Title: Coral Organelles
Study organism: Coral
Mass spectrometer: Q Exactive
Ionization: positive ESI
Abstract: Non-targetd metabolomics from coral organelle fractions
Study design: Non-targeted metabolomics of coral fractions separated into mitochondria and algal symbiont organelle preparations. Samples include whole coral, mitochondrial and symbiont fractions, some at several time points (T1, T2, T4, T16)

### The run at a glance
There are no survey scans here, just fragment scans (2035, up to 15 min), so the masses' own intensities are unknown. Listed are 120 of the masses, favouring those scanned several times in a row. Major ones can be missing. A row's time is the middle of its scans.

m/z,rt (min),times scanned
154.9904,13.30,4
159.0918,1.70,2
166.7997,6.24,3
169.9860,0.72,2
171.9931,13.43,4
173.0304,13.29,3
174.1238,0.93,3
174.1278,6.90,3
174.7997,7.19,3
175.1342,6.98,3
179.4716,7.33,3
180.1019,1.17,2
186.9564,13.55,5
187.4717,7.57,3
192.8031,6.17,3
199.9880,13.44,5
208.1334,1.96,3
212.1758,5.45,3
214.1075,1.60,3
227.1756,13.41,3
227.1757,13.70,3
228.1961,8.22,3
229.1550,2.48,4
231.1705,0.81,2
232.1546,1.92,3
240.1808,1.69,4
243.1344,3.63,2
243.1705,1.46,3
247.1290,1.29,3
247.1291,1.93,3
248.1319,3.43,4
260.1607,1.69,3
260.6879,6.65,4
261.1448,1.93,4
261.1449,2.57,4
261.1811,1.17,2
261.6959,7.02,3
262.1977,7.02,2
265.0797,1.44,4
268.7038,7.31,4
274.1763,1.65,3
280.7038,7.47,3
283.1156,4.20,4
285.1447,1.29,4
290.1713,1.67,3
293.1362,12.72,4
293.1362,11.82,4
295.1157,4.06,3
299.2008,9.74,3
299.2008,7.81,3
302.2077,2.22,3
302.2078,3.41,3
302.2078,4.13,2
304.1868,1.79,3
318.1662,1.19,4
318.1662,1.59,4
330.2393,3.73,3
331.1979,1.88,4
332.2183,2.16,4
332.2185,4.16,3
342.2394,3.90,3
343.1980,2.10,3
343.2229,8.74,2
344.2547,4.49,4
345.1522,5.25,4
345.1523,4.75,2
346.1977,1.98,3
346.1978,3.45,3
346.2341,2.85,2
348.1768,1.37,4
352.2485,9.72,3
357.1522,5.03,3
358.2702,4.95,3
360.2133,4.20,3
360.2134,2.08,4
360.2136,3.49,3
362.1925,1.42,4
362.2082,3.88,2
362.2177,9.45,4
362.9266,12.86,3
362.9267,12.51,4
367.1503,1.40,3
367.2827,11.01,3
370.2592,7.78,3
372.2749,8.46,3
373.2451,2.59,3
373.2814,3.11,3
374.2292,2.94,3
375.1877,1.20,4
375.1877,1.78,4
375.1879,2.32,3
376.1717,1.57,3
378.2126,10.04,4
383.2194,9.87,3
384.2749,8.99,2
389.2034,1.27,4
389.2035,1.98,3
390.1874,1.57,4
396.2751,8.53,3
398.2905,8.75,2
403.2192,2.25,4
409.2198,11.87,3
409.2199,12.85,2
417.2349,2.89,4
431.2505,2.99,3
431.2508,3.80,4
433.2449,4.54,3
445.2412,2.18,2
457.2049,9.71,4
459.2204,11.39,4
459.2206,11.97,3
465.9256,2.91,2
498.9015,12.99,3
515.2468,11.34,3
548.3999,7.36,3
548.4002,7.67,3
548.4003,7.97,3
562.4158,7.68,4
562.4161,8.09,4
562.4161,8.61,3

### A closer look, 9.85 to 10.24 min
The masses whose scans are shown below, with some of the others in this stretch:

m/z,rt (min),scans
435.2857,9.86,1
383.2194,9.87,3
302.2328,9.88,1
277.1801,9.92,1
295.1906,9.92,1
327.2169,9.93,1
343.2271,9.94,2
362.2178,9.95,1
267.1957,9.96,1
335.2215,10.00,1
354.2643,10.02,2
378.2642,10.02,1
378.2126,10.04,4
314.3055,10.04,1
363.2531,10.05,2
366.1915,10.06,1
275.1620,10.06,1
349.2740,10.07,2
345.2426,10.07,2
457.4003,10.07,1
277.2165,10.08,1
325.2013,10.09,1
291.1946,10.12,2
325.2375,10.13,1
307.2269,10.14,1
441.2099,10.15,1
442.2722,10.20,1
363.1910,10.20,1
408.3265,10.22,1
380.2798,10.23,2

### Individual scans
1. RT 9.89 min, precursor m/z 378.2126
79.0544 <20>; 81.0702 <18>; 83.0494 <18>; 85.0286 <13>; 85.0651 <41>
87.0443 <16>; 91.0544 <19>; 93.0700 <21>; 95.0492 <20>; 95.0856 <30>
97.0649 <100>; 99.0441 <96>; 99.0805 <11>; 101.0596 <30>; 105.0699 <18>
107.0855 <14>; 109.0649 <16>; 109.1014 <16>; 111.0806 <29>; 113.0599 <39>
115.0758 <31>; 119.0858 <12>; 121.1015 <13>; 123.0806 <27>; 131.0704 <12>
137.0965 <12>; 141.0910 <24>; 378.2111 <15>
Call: Composition C17H32NO8+; not identified further.
Chance of each structure for C17H28O8 [M+NH4]+: C(OCC(COCC1CO1)(COCC1CO1)COCC1CO1)C1CO1 0.25; other 0.75
Peak formulas, by exact mass: 79.0544 = C6H7+; 81.0702 = C6H9+; 83.0494 = C5H7O+; 85.0286 = C4H5O2+; 85.0651 = C5H9O+; 87.0443 = C4H7O2+; 91.0544 = C7H7+; 93.0700 = C7H9+; 95.0492 = C6H7O+; 95.0856 = C7H11+; 97.0649 = C6H9O+; 99.0441 = C5H7O2+; 99.0805 = C6H11O+; 101.0596 = C5H9O2+; 105.0699 = C8H9+; 107.0855 = C8H11+; 109.0649 = C7H9O+; 109.1014 = C8H13+; 111.0806 = C7H11O+; 113.0599 = C6H9O2+; 115.0758 = C6H11O2+; 119.0858 = C9H11+; 121.1015 = C9H13+; 123.0806 = C8H11O+; 131.0704 = C6H11O3+; 137.0965 = C9H13O+; 141.0910 = C8H13O2+; 378.2111 = C17H32NO8+ (precursor)

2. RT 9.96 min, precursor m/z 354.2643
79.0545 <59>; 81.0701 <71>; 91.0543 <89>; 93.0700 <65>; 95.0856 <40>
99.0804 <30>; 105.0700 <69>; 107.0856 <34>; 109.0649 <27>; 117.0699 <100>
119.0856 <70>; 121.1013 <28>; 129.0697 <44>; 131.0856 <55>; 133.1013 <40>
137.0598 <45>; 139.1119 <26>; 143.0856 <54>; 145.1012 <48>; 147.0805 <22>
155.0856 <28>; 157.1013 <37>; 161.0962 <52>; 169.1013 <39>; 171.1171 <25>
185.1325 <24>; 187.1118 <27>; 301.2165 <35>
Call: Likely formula C20H32O4 ([M+NH4]+, ion C20H36NO4+).
Peak formulas, by exact mass: 79.0545 = C6H7+; 81.0701 = C6H9+; 91.0543 = C7H7+; 93.0700 = C7H9+; 95.0856 = C7H11+; 99.0804 = C6H11O+; 105.0700 = C8H9+; 107.0856 = C8H11+; 109.0649 = C7H9O+; 117.0699 = C9H9+; 119.0856 = C9H11+; 121.1013 = C9H13+; 129.0697 = C10H9+; 131.0856 = C10H11+; 133.1013 = C10H13+; 137.0598 = C8H9O2+; 139.1119 = C9H15O+; 143.0856 = C11H11+; 145.1012 = C11H13+; 147.0805 = C10H11O+; 155.0856 = C12H11+; 157.1013 = C12H13+; 161.0962 = C11H13O+; 169.1013 = C13H13+; 171.1171 = C13H15+; 185.1325 = C14H17+; 187.1118 = C13H15O+; 301.2165 = C20H29O2+ loss of 2 H2O + NH3

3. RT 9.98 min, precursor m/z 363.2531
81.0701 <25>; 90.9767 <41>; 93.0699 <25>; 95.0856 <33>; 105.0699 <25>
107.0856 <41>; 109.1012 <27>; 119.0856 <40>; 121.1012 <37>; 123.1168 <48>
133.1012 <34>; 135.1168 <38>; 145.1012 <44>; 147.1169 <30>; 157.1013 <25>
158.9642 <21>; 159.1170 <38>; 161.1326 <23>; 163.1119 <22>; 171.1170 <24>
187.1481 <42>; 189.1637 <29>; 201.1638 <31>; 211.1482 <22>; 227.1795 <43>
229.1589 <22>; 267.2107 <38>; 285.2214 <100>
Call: Composition C22H35O4+; not identified further.
Peak formulas, by exact mass: 81.0701 = C6H9+; 93.0699 = C7H9+; 95.0856 = C7H11+; 105.0699 = C8H9+; 107.0856 = C8H11+; 109.1012 = C8H13+; 119.0856 = C9H11+; 121.1012 = C9H13+; 123.1168 = C9H15+; 133.1012 = C10H13+; 135.1168 = C10H15+; 145.1012 = C11H13+; 147.1169 = C11H15+; 157.1013 = C12H13+; 159.1170 = C12H15+; 161.1326 = C12H17+; 163.1119 = C11H15O+; 171.1170 = C13H15+ loss of C9H20O4; 187.1481 = C14H19+ loss of C8H16O4; 189.1637 = C14H21+ loss of C8H14O4; 201.1638 = C15H21+ loss of C7H14O4; 227.1795 = C17H23+ loss of C5H12O4; 229.1589 = C16H21O+ loss of C6H14O3; 267.2107 = C20H27+; 285.2214 = C20H29O+ loss of C2H6O3

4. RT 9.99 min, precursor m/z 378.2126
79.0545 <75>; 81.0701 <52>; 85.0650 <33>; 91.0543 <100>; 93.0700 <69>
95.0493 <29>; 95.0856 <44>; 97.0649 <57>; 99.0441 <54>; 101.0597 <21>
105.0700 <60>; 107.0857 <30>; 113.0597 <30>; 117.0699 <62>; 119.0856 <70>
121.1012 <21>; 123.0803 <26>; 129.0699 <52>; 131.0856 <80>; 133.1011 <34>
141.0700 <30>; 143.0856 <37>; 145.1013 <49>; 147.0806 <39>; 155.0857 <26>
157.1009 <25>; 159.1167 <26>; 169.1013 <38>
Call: Tentative composition C17H32NO8+. This scan alone may not settle the call.
Peak formulas, by exact mass: 79.0545 = C6H7+; 81.0701 = C6H9+; 85.0650 = C5H9O+; 91.0543 = C7H7+; 93.0700 = C7H9+; 95.0493 = C6H7O+; 95.0856 = C7H11+; 97.0649 = C6H9O+; 99.0441 = C5H7O2+; 101.0597 = C5H9O2+; 105.0700 = C8H9+; 107.0857 = C8H11+; 113.0597 = C6H9O2+; 117.0699 = C9H9+; 119.0856 = C9H11+; 121.1012 = C9H13+; 123.0803 = C8H11O+; 129.0699 = C10H9+; 131.0856 = C10H11+; 133.1011 = C10H13+; 141.0700 = C11H9+; 143.0856 = C11H11+; 145.1013 = C11H13+; 147.0806 = C10H11O+; 155.0857 = C12H11+; 157.1009 = C12H13+; 159.1167 = C12H15+; 169.1013 = C13H13+

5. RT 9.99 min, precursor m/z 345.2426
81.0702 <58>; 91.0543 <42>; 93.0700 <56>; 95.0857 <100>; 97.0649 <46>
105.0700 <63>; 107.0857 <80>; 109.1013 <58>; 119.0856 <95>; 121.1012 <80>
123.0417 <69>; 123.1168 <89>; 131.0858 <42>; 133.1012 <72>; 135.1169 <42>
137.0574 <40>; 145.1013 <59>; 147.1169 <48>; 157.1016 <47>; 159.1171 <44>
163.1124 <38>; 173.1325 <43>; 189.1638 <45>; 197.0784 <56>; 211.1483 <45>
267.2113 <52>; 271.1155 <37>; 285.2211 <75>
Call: Composition C22H33O3+; not identified further.
Peak formulas, by exact mass: 81.0702 = C6H9+; 91.0543 = C7H7+; 93.0700 = C7H9+; 95.0857 = C7H11+; 97.0649 = C6H9O+; 105.0700 = C8H9+; 107.0857 = C8H11+; 109.1013 = C8H13+; 119.0856 = C9H11+; 121.1012 = C9H13+; 123.1168 = C9H15+; 131.0858 = C10H11+; 133.1012 = C10H13+; 135.1169 = C10H15+; 145.1013 = C11H13+; 147.1169 = C11H15+ loss of C11H18O3; 157.1016 = C12H13+ loss of C10H20O3; 159.1171 = C12H15+ loss of C10H18O3; 163.1124 = C11H15O+ loss of C11H18O2; 173.1325 = C13H17+ loss of C9H16O3; 189.1638 = C14H21+ loss of C8H12O3; 211.1483 = C16H19+ loss of C6H14O3; 267.2113 = C20H27+ loss of C2H6O3; 285.2211 = C20H29O+ loss of C2H4O2

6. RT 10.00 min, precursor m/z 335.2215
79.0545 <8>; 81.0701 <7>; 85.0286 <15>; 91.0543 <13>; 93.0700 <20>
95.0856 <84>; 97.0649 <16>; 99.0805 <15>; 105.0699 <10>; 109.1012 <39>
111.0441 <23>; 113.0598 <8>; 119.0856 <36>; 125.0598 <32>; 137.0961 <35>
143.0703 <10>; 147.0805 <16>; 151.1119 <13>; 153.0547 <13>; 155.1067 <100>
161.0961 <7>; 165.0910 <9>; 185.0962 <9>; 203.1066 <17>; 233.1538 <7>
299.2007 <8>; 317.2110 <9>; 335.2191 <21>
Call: Composition C20H31O4+; not identified further.
Peak formulas, by exact mass: 79.0545 = C6H7+; 81.0701 = C6H9+; 85.0286 = C4H5O2+; 91.0543 = C7H7+; 93.0700 = C7H9+; 95.0856 = C7H11+; 97.0649 = C6H9O+; 99.0805 = C6H11O+; 105.0699 = C8H9+; 109.1012 = C8H13+; 111.0441 = C6H7O2+; 113.0598 = C6H9O2+; 119.0856 = C9H11+; 125.0598 = C7H9O2+; 137.0961 = C9H13O+ loss of C11H18O3; 143.0703 = C7H11O3+ loss of C13H20O; 147.0805 = C10H11O+ loss of C10H20O3; 151.1119 = C10H15O+ loss of C10H16O3; 153.0547 = C8H9O3+ loss of C12H22O; 155.1067 = C9H15O2+ loss of C11H16O2; 161.0961 = C11H13O+ loss of C9H18O3; 165.0910 = C10H13O2+ loss of C10H18O2; 203.1066 = C13H15O2+ loss of C7H16O2; 233.1538 = C15H21O2+ loss of C5H10O2; 299.2007 = C20H27O2+ loss of 2 H2O; 317.2110 = C20H29O3+ loss of H2O; 335.2191 = C20H31O4+ (precursor)

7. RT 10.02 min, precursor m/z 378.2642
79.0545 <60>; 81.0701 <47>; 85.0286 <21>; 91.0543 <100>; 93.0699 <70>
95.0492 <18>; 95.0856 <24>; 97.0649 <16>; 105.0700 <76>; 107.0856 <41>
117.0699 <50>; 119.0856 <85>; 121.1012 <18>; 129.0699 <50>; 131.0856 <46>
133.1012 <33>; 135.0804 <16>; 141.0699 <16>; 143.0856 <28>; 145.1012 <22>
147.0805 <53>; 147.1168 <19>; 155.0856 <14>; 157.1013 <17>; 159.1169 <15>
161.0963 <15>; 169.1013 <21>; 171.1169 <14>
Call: Composition C22H36NO4+; not identified further.
Peak formulas, by exact mass: 79.0545 = C6H7+; 81.0701 = C6H9+; 85.0286 = C4H5O2+; 91.0543 = C7H7+; 93.0699 = C7H9+; 95.0492 = C6H7O+; 95.0856 = C7H11+; 97.0649 = C6H9O+; 105.0700 = C8H9+; 107.0856 = C8H11+; 117.0699 = C9H9+; 119.0856 = C9H11+; 121.1012 = C9H13+; 129.0699 = C10H9+; 131.0856 = C10H11+; 133.1012 = C10H13+; 135.0804 = C9H11O+; 141.0699 = C11H9+; 143.0856 = C11H11+; 145.1012 = C11H13+; 147.0805 = C10H11O+; 147.1168 = C11H15+; 155.0856 = C12H11+; 157.1013 = C12H13+; 159.1169 = C12H15+; 161.0963 = C11H13O+; 169.1013 = C13H13+; 171.1169 = C13H15+

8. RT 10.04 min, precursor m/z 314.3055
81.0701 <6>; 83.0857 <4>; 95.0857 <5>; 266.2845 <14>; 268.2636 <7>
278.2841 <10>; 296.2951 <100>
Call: Likely formula C19H39NO2 ([M+H]+, ion C19H40NO2+).
Peak formulas, by exact mass: 81.0701 = C6H9+; 83.0857 = C6H11+; 95.0857 = C7H11+; 266.2845 = C18H36N+ loss of CH4O2; 268.2636 = C17H34NO+ loss of C2H6O; 278.2841 = C19H36N+ loss of 2 H2O; 296.2951 = C19H38NO+ loss of H2O

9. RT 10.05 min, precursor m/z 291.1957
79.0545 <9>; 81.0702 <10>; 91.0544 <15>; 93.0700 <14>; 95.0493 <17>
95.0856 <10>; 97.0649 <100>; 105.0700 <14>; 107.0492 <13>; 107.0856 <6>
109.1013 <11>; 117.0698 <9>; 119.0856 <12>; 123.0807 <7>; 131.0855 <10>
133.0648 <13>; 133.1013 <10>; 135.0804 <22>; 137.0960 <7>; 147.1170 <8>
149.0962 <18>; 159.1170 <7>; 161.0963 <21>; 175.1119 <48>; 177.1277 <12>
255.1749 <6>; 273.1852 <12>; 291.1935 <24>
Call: Composition C18H27O3+; not identified further.
Peak formulas, by exact mass: 79.0545 = C6H7+; 81.0702 = C6H9+; 91.0544 = C7H7+; 93.0700 = C7H9+ loss of C11H18O3; 95.0493 = C6H7O+ loss of C12H20O2; 95.0856 = C7H11+ loss of C11H16O3; 97.0649 = C6H9O+ loss of C12H18O2; 105.0700 = C8H9+ loss of C10H18O3; 107.0492 = C7H7O+ loss of C11H20O2; 107.0856 = C8H11+ loss of C10H16O3; 109.1013 = C8H13+ loss of C10H14O3; 117.0698 = C9H9+ loss of C9H18O3; 119.0856 = C9H11+ loss of C9H16O3; 123.0807 = C8H11O+ loss of C10H16O2; 131.0855 = C10H11+ loss of C8H16O3; 133.0648 = C9H9O+ loss of C9H18O2; 133.1013 = C10H13+ loss of C8H14O3; 135.0804 = C9H11O+ loss of C9H16O2; 137.0960 = C9H13O+ loss of C9H14O2; 147.1170 = C11H15+ loss of C7H12O3; 149.0962 = C10H13O+ loss of C8H14O2; 159.1170 = C12H15+ loss of C6H12O3; 161.0963 = C11H13O+ loss of C7H14O2; 175.1119 = C12H15O+ loss of C6H12O2; 177.1277 = C12H17O+ loss of C6H10O2; 255.1749 = C18H23O+ loss of 2 H2O; 273.1852 = C18H25O2+ loss of H2O; 291.1935 = C18H27O3+ (precursor)

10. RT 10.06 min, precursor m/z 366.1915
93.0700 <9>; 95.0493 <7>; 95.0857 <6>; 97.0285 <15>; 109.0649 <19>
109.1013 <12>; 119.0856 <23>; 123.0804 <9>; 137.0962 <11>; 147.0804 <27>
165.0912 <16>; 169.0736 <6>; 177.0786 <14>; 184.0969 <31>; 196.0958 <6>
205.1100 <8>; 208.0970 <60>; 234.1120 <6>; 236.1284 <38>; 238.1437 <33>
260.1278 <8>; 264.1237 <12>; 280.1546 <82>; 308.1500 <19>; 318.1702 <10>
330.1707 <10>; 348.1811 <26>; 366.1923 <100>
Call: Likely formula C19H27NO6 ([M+H]+, ion C19H28NO6+).
Peak formulas, by exact mass: 93.0700 = C7H9+; 95.0493 = C6H7O+; 95.0857 = C7H11+; 97.0285 = C5H5O2+; 109.0649 = C7H9O+; 109.1013 = C8H13+; 119.0856 = C9H11+; 123.0804 = C8H11O+; 137.0962 = C9H13O+; 147.0804 = C10H11O+; 165.0912 = C10H13O2+; 177.0786 = C10H11NO2+•; 184.0969 = C9H14NO3+ loss of C10H14O3; 205.1100 = C12H15NO2+•; 208.0970 = C11H14NO3+ loss of C8H14O3; 234.1120 = C13H16NO3+ loss of C6H12O3; 236.1284 = C13H18NO3+ loss of C6H10O3; 238.1437 = C13H20NO3+ loss of C6H8O3; 260.1278 = C15H18NO3+ loss of C4H10O3; 264.1237 = C14H18NO4+ loss of C5H10O2; 280.1546 = C15H22NO4+ loss of C4H6O2; 308.1500 = C16H22NO5+ loss of C3H6O; 318.1702 = C18H24NO4+ loss of CH4O2; 330.1707 = C19H24NO4+ loss of 2 H2O; 348.1811 = C19H26NO5+ loss of H2O; 366.1923 = C19H28NO6+ (precursor)

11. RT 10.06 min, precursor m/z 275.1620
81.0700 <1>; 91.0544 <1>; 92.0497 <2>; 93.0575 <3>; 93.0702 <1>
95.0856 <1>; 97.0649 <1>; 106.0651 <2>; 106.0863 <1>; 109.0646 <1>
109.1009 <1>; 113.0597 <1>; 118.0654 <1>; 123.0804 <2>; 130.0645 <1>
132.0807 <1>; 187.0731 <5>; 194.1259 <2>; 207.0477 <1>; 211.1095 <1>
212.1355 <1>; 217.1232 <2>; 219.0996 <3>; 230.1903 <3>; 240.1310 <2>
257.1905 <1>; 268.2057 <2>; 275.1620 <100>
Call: Composition C15H24NaO3+; not identified further. Another ion of the same compound would help confirm this.

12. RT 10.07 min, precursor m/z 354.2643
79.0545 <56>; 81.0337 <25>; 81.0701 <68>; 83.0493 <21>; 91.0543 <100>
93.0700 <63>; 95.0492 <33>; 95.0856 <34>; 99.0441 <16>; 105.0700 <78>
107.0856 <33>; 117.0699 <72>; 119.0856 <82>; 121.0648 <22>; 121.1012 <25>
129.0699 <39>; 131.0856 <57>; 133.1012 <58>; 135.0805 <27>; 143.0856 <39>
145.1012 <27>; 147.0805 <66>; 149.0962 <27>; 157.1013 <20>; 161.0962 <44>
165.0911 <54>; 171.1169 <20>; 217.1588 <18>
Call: Likely formula C20H32O4 ([M+NH4]+, ion C20H36NO4+).
Peak formulas, by exact mass: 79.0545 = C6H7+; 81.0337 = C5H5O+; 81.0701 = C6H9+; 83.0493 = C5H7O+; 91.0543 = C7H7+; 93.0700 = C7H9+; 95.0492 = C6H7O+; 95.0856 = C7H11+; 99.0441 = C5H7O2+; 105.0700 = C8H9+; 107.0856 = C8H11+; 117.0699 = C9H9+; 119.0856 = C9H11+; 121.0648 = C8H9O+; 121.1012 = C9H13+; 129.0699 = C10H9+; 131.0856 = C10H11+; 133.1012 = C10H13+; 135.0805 = C9H11O+; 143.0856 = C11H11+; 145.1012 = C11H13+; 147.0805 = C10H11O+; 149.0962 = C10H13O+; 157.1013 = C12H13+; 161.0962 = C11H13O+; 165.0911 = C10H13O2+ loss of C10H23NO2; 171.1169 = C13H15+

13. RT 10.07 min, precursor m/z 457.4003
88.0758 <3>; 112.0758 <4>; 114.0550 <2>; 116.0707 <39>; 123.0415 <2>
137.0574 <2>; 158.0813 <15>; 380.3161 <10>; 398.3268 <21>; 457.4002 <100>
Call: Composition C26H53N2O4+; not identified further.
Peak formulas, by exact mass: 88.0758 = C4H10NO+; 112.0758 = C6H10NO+; 114.0550 = C5H8NO2+; 116.0707 = C5H10NO2+; 158.0813 = C7H12NO3+; 380.3161 = C23H42NO3+; 398.3268 = C23H44NO4+ loss of C3H9N; 457.4002 = C26H53N2O4+ (precursor)

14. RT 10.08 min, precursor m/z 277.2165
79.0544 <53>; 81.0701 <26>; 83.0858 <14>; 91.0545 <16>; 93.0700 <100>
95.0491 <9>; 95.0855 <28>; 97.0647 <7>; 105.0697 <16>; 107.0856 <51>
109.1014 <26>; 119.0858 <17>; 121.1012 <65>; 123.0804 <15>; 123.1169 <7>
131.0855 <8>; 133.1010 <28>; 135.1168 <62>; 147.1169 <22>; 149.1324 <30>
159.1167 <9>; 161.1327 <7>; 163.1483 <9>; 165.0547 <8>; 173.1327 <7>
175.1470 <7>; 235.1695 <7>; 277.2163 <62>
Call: Composition C18H29O2+; not identified further.
Peak formulas, by exact mass: 79.0544 = C6H7+ loss of C12H22O2; 81.0701 = C6H9+ loss of C12H20O2; 83.0858 = C6H11+ loss of C12H18O2; 91.0545 = C7H7+ loss of C11H22O2; 93.0700 = C7H9+ loss of C11H20O2; 95.0491 = C6H7O+ loss of C12H22O; 95.0855 = C7H11+ loss of C11H18O2; 97.0647 = C6H9O+ loss of C12H20O; 105.0697 = C8H9+ loss of C10H20O2; 107.0856 = C8H11+ loss of C10H18O2; 109.1014 = C8H13+ loss of C10H16O2; 119.0858 = C9H11+ loss of C9H18O2; 121.1012 = C9H13+ loss of C9H16O2; 123.0804 = C8H11O+ loss of C10H18O; 123.1169 = C9H15+ loss of C9H14O2; 131.0855 = C10H11+ loss of C8H18O2; 133.1010 = C10H13+ loss of C8H16O2; 135.1168 = C10H15+ loss of C8H14O2; 147.1169 = C11H15+ loss of C7H14O2; 149.1324 = C11H17+ loss of C7H12O2; 159.1167 = C12H15+ loss of C6H14O2; 161.1327 = C12H17+ loss of C6H12O2; 163.1483 = C12H19+ loss of C6H10O2; 173.1327 = C13H17+ loss of C5H12O2; 235.1695 = C15H23O2+ loss of C3H6; 277.2163 = C18H29O2+ (precursor)

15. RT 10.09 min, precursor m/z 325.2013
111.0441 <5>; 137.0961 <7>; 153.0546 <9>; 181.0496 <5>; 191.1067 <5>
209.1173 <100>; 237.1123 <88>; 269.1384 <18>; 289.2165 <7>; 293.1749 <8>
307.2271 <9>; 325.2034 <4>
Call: Tentative composition C18H29O5+.
Peak formulas, by exact mass: 111.0441 = C6H7O2+; 137.0961 = C9H13O+ loss of C9H16O4; 153.0546 = C8H9O3+ loss of C10H20O2; 181.0496 = C9H9O4+ loss of C9H20O; 191.1067 = C12H15O2+ loss of C6H14O3; 209.1173 = C12H17O3+ loss of C6H12O2; 237.1123 = C13H17O4+ loss of C5H12O; 269.1384 = C14H21O5+ loss of C4H8; 293.1749 = C17H25O4+ loss of CH4O; 325.2034 = C18H29O5+ (precursor)

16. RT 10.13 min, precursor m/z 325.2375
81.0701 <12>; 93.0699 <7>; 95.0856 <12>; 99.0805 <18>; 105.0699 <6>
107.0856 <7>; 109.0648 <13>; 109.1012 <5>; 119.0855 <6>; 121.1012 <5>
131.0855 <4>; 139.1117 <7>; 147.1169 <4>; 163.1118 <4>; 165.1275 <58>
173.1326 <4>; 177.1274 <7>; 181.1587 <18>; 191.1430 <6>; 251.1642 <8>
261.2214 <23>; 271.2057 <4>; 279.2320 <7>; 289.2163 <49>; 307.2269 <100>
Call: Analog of FA 18:2;O; mass difference +27.9949, +CO. Ion C19H33O4+, neutral C19H32O4. Treat the relationship as a lead only.
Peak formulas, by exact mass: 81.0701 = C6H9+; 93.0699 = C7H9+; 95.0856 = C7H11+; 99.0805 = C6H11O+; 105.0699 = C8H9+; 107.0856 = C8H11+; 109.0648 = C7H9O+; 109.1012 = C8H13+; 119.0855 = C9H11+; 121.1012 = C9H13+; 131.0855 = C10H11+; 139.1117 = C9H15O+ loss of C10H18O3; 147.1169 = C11H15+ loss of C8H18O4; 163.1118 = C11H15O+ loss of C8H18O3; 165.1275 = C11H17O+ loss of C8H16O3; 173.1326 = C13H17+; 177.1274 = C12H17O+ loss of C7H16O3; 181.1587 = C12H21O+ loss of C7H12O3; 191.1430 = C13H19O+ loss of C6H14O3; 251.1642 = C15H23O3+ loss of C4H10O; 261.2214 = C18H29O+ loss of CH2O2 + H2O; 271.2057 = C19H27O+ loss of 3 H2O; 279.2320 = C18H31O2+ loss of CH2O2; 289.2163 = C19H29O2+ loss of 2 H2O; 307.2269 = C19H31O3+ loss of H2O

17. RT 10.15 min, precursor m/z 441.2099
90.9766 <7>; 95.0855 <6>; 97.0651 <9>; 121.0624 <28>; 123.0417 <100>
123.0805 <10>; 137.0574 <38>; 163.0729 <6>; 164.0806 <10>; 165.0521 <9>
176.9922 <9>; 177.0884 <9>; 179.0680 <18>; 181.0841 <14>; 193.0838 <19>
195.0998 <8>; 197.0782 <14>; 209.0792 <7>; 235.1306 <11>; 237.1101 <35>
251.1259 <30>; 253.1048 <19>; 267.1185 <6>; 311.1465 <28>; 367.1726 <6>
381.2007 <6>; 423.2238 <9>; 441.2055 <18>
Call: Likely formula C20H34O9 ([M+Na]+, ion C20H34NaO9+).
Peak formulas, by exact mass: 95.0855 = C7H11+; 97.0651 = C6H9O+; 121.0624 = C6H10NaO+; 123.0417 = C5H8NaO2+; 123.0805 = C8H11O+; 137.0574 = C6H10NaO2+; 163.0729 = C8H12NaO2+; 165.0521 = C7H10NaO3+; 177.0884 = C9H14NaO2+; 179.0680 = C8H12NaO3+; 181.0841 = C8H14NaO3+; 193.0838 = C9H14NaO3+; 195.0998 = C9H16NaO3+; 197.0782 = C8H14NaO4+; 209.0792 = C9H14NaO4+; 235.1306 = C12H20NaO3+; 237.1101 = C11H18NaO4+; 251.1259 = C12H20NaO4+ loss of C8H14O5; 253.1048 = C11H18NaO5+ loss of C9H16O4; 311.1465 = C14H24NaO6+ loss of C6H10O3; 367.1726 = C17H28NaO7+ loss of C3H6O2; 441.2055 = C20H34NaO9+ (precursor)

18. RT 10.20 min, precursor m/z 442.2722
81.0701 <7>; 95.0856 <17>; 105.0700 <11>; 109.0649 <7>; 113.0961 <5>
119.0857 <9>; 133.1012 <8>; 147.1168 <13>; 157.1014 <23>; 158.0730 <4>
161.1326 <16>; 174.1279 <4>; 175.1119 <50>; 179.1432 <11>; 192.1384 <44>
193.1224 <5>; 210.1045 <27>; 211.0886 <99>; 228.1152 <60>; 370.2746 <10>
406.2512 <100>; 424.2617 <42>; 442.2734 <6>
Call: Neutral losses: H2O to 424.2617, 2 H2O to 406.2512. Tentative formulas, best first: C23H41NO5P+, score 0.86; C24H41ClNO4+, score 0.13. Top candidate: [M+H]+ of C23H40NO5P. Assuming C23H41NO5P+: fragment formulas: 424.2617 C23H39NO4P+, 406.2512 C23H37NO3P+, 193.1224 C12H17O2+, 192.1384 C12H18NO+, 179.1432 C12H19O+, 175.1119 C12H15O+, 174.1279 C12H16N+, 161.1326 C12H17+, 157.1014 C12H13+, 147.1168 C11H15+, 133.1012 C10H13+, 119.0857 C9H11+, 113.0961 C7H13O+, 109.0649 C7H9O+, 105.0700 C8H9+, 95.0856 C7H11+, 81.0701 C6H9+. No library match.

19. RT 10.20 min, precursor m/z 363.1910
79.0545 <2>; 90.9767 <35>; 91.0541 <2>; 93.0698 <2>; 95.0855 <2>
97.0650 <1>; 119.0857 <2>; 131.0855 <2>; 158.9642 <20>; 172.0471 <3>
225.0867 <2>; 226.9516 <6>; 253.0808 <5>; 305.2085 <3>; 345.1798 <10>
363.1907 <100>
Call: Neutral losses: H2O to 345.1798. Fragments with one fitting formula: 131.0855 C10H11+, 95.0855 C7H11+, 91.0541 C7H7+. No formula scored well. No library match.

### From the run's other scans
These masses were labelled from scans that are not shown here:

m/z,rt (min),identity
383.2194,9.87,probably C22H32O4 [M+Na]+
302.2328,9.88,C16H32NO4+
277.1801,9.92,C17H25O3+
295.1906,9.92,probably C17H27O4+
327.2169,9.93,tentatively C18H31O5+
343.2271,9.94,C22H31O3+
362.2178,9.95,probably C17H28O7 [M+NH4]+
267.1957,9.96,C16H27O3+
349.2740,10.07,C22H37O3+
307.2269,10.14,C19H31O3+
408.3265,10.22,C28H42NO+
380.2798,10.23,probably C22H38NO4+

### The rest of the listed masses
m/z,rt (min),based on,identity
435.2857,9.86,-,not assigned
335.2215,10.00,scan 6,C20H31O4+
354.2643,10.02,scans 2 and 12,probably C20H32O4 [M+NH4]+
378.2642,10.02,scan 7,C22H36NO4+
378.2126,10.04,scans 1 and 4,C17H32NO8+
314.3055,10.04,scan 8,probably C19H39NO2 [M+H]+
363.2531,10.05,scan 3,C22H35O4+
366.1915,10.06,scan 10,probably C19H27NO6 [M+H]+
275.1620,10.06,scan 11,probably C15H24NaO3+
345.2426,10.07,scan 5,C22H33O3+
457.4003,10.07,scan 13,C26H53N2O4+
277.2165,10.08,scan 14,C18H29O2+
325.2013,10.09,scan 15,tentatively C18H29O5+
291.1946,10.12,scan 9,C18H27O3+
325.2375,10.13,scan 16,C19H33O4+
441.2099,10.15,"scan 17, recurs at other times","probably C20H34O9 [M+Na]+ (perhaps background, or a peak's tail)"
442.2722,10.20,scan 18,not assigned
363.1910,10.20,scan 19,not assigned